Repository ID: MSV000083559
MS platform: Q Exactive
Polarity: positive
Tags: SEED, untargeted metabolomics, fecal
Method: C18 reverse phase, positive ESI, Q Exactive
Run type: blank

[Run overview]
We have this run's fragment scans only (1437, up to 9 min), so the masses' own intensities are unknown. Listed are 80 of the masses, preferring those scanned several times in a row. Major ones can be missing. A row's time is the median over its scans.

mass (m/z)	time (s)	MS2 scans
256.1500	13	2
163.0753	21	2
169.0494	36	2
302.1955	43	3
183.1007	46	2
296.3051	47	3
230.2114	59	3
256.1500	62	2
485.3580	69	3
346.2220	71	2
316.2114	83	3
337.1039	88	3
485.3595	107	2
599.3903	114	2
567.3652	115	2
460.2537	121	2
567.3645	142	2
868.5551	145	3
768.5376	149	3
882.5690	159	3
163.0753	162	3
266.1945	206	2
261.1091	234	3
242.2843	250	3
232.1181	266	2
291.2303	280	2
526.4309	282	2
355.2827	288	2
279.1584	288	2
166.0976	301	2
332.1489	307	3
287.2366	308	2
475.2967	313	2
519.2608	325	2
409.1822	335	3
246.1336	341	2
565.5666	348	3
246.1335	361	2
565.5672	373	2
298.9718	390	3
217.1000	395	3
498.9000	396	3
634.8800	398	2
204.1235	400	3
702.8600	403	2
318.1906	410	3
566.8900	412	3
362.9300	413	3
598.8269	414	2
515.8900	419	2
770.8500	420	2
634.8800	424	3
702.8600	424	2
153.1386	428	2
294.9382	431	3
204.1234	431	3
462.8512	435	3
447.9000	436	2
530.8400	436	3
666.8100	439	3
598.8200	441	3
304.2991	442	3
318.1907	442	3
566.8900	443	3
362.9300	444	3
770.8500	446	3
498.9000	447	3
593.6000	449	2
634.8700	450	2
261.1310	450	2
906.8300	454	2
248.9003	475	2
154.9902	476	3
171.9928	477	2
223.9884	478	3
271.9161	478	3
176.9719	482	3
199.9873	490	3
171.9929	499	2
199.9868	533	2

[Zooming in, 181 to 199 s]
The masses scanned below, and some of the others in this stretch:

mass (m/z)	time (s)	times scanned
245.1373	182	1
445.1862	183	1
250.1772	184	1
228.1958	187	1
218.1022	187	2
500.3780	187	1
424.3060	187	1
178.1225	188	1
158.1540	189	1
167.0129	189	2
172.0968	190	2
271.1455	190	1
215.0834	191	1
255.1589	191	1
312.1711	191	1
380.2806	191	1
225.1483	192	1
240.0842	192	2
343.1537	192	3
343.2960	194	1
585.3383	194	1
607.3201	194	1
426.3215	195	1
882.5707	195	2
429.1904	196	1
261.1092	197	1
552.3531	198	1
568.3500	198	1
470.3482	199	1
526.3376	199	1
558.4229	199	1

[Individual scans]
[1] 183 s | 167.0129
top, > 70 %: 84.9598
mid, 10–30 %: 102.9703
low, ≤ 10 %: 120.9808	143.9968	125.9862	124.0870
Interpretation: Likely inorganic or metal-containing ion.

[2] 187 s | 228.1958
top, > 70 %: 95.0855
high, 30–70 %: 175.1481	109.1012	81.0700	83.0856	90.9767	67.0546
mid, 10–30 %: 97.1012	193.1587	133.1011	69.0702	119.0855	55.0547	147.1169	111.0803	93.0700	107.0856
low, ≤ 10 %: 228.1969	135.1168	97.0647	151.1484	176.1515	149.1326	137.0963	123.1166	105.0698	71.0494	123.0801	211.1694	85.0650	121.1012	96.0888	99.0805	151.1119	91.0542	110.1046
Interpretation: Composition C13H26NO2+; not identified further. Likely class: Fatty Acyls.
Annotated peaks: 228.1969: C13H26NO2+ (precursor) | 211.1694: C13H23O2+ (loss of NH3) | 193.1587: C13H21O+ (loss of H2O + NH3) | 175.1481: C13H19+ (loss of 2 H2O + NH3) | 151.1484: C11H19+ (loss of C2H7NO2) | 151.1119: C10H15O+ | 149.1326: C11H17+ | 147.1169: C11H15+ | 135.1168: C10H15+ | 133.1011: C10H13+ | 123.1166: C9H15+ (loss of C4H11NO2) | 123.0801: C8H11O+ | 121.1012: C9H13+ | 119.0855: C9H11+ | 111.0803: C7H11O+ (loss of C6H15NO) | 109.1012: C8H13+ (loss of C5H13NO2) | 107.0856: C8H11+ | 105.0698: C8H9+ | 99.0805: C6H11O+ (loss of C7H15NO) | 97.1012: C7H13+ (loss of C6H13NO2) | 97.0647: C6H9O+ (loss of C7H17NO) | 95.0855: C7H11+ (loss of C6H15NO2) | 93.0700: C7H9+ | 91.0542: C7H7+ | 85.0650: C5H9O+ (loss of C8H17NO) | 83.0856: C6H11+ (loss of C7H15NO2) | 81.0700: C6H9+ (loss of C7H17NO2) | 71.0494: C4H7O+ (loss of C9H19NO) | 69.0702: C5H9+ (loss of C8H17NO2) | 67.0546: C5H7+ (loss of C8H19NO2) | 55.0547: C4H7+ (loss of C9H19NO2)

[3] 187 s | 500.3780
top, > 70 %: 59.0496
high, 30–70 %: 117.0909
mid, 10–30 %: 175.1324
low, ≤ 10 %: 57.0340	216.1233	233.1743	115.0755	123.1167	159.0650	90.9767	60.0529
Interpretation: [M+NH4]+ of C24H50O9, probably PPG (8), CC(O)COC(C)COC(C)COC(C)COC(C)COC(C)COC(C)COC(C)CO.
Annotated peaks: 233.1743: C12H25O4+ | 216.1233: C10H18NO4+ | 175.1324: C9H19O3+ | 117.0909: C6H13O2+ | 59.0496: C3H7O+ | 57.0340: C3H5O+
Structure candidates for C24H50O9 [M+NH4]+, most likely first: 0.72 PPG (8), CC(O)COC(C)COC(C)COC(C)COC(C)COC(C)COC(C)COC(C)CO | 0.06 CC(O)COC(C)COC(C)COC(C)COCC(C)OCC(C)OCC(C)OCC(C)O | 0.22 none of these

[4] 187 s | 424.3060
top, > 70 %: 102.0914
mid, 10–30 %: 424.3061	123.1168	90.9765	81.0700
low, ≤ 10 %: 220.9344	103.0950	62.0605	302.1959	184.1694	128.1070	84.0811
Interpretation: Ion C24H42NO5+, likely [M+H]+ of C24H41NO5; structure open.
Annotated peaks: 424.3061: C24H42NO5+ (precursor) | 302.1959: C15H28NO5+ (loss of C9H14) | 184.1694: C11H22NO+ | 123.1168: C9H15+ | 102.0914: C5H12NO+ | 81.0700: C6H9+ | 62.0605: C2H8NO+

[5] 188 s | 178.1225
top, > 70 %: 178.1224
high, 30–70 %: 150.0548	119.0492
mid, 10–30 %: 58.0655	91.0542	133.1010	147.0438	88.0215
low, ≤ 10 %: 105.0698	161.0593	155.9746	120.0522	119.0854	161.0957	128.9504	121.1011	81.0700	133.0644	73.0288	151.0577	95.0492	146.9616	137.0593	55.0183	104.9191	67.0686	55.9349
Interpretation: Ion C11H16NO+, likely [M+H]+ of C11H15NO; structure open.
Annotated peaks: 178.1224: C11H16NO+ (precursor) | 161.0957: C11H13O+ (loss of NH3) | 133.1010: C10H13+ (loss of CH3NO) | 133.0644: C9H9O+ (loss of C2H7N) | 121.1011: C9H13+ (loss of C2H3NO) | 119.0854: C9H11+ (loss of C2H5NO) | 119.0492: C8H7O+ (loss of C3H9N) | 105.0698: C8H9+ (loss of C3H7NO) | 95.0492: C6H7O+ (loss of C5H9N) | 91.0542: C7H7+ (loss of C4H9NO) | 81.0700: C6H9+ (loss of C5H7NO) | 58.0655: C3H8N+ (loss of C8H8O)

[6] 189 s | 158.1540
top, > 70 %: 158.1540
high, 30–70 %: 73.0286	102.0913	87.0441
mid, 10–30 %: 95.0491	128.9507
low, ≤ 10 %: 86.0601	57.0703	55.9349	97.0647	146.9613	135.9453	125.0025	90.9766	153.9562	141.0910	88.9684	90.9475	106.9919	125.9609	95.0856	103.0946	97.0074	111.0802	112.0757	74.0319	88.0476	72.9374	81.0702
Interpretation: Ion C9H20NO+, likely [M+H]+ of C9H19NO; structure open.

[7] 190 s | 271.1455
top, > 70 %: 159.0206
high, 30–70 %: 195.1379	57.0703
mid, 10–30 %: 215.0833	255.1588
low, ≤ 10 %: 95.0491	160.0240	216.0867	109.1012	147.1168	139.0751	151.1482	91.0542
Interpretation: Ion C14H24O3P+, likely [M+H]+ of C14H23O3P; structure open.
Annotated peaks: 215.0833: C10H16O3P+ (loss of C4H8) | 159.0206: C6H8O3P+ (loss of C8H16) | 57.0703: C4H9+
Structure candidates for C14H23O3P [M+H]+, most likely first: 0.05 bis(2-methylpropyl) phenyl phosphite, CC(C)COP(OCC(C)C)Oc1ccccc1 | 0.05 dibutyl phenyl phosphite, CCCCOP(OCCCC)Oc1ccccc1 | 0.90 none of these

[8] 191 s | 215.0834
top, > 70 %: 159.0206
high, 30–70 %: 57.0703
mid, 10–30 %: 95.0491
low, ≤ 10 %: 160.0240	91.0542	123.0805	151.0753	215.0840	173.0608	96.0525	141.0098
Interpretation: Ion C10H16O3P+, likely [M+H]+ of C10H15O3P; structure open.
Annotated peaks: 215.0840: C10H16O3P+ (precursor) | 159.0206: C6H8O3P+ (loss of C4H8) | 91.0542: C7H7+ (loss of C3H9O3P) | 57.0703: C4H9+ (loss of C6H7O3P)
Structure candidates for C10H15O3P [M+H]+, most likely first: 0.16 tert-butyl(phenoxy)phosphinic acid, CC(C)(C)P(=O)(O)Oc1ccccc1 | 0.04 (2-tert-butylphenyl) dihydrogen phosphite, CC(C)(C)c1ccccc1OP(O)O | 0.80 none of these

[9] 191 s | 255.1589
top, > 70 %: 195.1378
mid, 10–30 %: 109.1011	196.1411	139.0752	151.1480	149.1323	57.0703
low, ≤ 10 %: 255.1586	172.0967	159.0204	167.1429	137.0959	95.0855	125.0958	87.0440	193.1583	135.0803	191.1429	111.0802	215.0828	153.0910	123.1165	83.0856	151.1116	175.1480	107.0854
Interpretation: Composition C14H23O4+; not identified further.
Annotated peaks: 255.1586: C14H23O4+ (precursor) | 195.1378: C12H19O2+ (loss of C2H4O2) | 167.1429: C11H19O+ (loss of C3H4O3) | 151.1480: C11H19+ (loss of C3H4O4) | 149.1323: C11H17+ (loss of C3H6O4) | 139.0752: C8H11O2+ (loss of C6H12O2) | 137.0959: C9H13O+ (loss of C5H10O3) | 125.0958: C8H13O+ (loss of C6H10O3) | 109.1011: C8H13+ (loss of C6H10O4) | 95.0855: C7H11+ (loss of C7H12O4) | 87.0440: C4H7O2+ (loss of C10H16O2) | 57.0703: C4H9+ (loss of C10H14O4)

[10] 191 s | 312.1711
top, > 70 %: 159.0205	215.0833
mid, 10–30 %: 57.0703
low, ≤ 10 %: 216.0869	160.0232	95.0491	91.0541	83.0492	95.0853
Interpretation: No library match. Formula candidates: C18H22N3O2+, score 0.45. Small ions: 57.0703 C4H9+.

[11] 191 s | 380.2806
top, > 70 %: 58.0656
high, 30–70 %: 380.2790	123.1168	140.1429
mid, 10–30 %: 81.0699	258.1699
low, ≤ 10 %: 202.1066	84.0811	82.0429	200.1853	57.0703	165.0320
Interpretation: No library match. Formula candidates: C22H38NO4+, score 0.81. The first would be C22H37NO4 as [M+H]+. If C22H38NO4+: assigned ions: 258.1699 C13H24NO4+, 202.1066 C9H16NO4+, 140.1429 C9H18N+, 123.1168 C9H15+, 84.0811 C5H10N+, 81.0699 C6H9+, 58.0656 C3H8N+, 57.0703 C4H9+.

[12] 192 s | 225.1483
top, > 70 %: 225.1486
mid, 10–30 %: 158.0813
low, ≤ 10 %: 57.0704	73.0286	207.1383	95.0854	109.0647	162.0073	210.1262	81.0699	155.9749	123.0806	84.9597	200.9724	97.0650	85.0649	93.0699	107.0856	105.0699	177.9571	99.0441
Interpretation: Composition C13H21O3+; not identified further. This scan alone may not settle the call.

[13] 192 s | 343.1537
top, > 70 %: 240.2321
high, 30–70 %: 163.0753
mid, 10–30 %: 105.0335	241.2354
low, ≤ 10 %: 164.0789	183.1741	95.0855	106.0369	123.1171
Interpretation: Composition C20H23O5+; not identified further. This scan alone may not settle the call. Much of the strong signal is not assigned to this ion.

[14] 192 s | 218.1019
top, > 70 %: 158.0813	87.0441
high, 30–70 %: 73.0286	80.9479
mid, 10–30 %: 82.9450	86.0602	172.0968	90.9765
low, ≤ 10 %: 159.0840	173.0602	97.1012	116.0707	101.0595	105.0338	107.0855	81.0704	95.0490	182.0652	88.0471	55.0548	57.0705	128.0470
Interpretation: Ion C9H16NO5+, likely [M+H]+ of C9H15NO5; structure open.
Annotated peaks: 172.0968: C8H14NO3+ (loss of CH2O2) | 158.0813: C7H12NO3+ (loss of C2H4O2) | 97.1012: C7H13+ (loss of C2H3NO5) | 87.0441: C4H7O2+ (loss of C5H9NO3) | 86.0602: C4H8NO+ (loss of C5H8O4) | 73.0286: C3H5O2+ (loss of C6H11NO3)

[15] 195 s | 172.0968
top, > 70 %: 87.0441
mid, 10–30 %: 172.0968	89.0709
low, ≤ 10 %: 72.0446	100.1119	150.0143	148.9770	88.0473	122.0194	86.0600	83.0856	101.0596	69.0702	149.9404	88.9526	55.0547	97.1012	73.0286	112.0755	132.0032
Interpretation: Tentative composition C8H14NO3+.
Annotated peaks: 172.0968: C8H14NO3+ (precursor) | 100.1119: C6H14N+ (loss of C2O3) | 87.0441: C4H7O2+ (loss of C4H7NO) | 86.0600: C4H8NO+ (loss of C4H6O2) | 83.0856: C6H11+ (loss of C2H3NO3) | 72.0446: C3H6NO+ (loss of C5H8O2)

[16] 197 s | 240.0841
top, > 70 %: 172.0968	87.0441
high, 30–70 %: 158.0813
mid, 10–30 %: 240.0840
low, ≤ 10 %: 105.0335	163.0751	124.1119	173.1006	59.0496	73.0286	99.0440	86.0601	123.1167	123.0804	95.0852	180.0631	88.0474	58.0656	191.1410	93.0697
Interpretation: Ion C9H15NNaO5+, likely [M+Na]+ of C9H15NO5; structure open. Another ion of the same compound would help confirm this.
Annotated peaks: 240.0840: C9H15NNaO5+ (precursor) | 172.0968: C8H14NO3+ (loss of CHNaO2) | 158.0813: C7H12NO3+ (loss of C2H3NaO2) | 105.0335: C7H5O+ | 87.0441: C4H7O2+ (loss of C5H8NNaO3) | 73.0286: C3H5O2+ (loss of C6H10NNaO3) | 59.0496: C3H7O+ (loss of C6H8NNaO4)

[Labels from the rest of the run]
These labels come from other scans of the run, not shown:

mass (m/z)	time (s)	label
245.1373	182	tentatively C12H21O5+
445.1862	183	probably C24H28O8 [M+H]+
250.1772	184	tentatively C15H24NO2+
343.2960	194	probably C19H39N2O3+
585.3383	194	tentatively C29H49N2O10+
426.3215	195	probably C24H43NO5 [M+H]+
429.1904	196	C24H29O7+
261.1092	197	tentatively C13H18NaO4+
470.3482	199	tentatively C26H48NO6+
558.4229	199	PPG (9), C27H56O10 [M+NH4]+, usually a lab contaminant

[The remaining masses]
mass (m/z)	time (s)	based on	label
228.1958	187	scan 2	C13H26NO2+
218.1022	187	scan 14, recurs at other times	probably C9H15NO5 [M+H]+ (perhaps background, or a peak's tail)
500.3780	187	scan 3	likely PPG (8), C24H50O9 [M+NH4]+, usually a lab contaminant
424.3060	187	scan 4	probably C24H41NO5 [M+H]+
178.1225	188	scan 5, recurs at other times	probably C11H15NO [M+H]+ (perhaps background, or a peak's tail)
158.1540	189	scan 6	probably C9H19NO [M+H]+
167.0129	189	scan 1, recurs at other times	probably an inorganic or metal-containing ion (perhaps background, or a peak's tail)
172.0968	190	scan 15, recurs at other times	tentatively C8H14NO3+ (perhaps background, or a peak's tail)
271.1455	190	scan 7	probably C14H23O3P [M+H]+
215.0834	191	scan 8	probably C10H15O3P [M+H]+
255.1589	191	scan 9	C14H23O4+
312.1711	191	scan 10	unknown
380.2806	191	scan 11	unknown
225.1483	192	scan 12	probably C13H21O3+
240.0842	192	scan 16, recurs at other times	probably C9H15NO5 [M+Na]+ (perhaps background, or a peak's tail)
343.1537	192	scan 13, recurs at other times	probably C20H23O5+ (the spectrum may be mixed) (perhaps background, or a peak's tail)
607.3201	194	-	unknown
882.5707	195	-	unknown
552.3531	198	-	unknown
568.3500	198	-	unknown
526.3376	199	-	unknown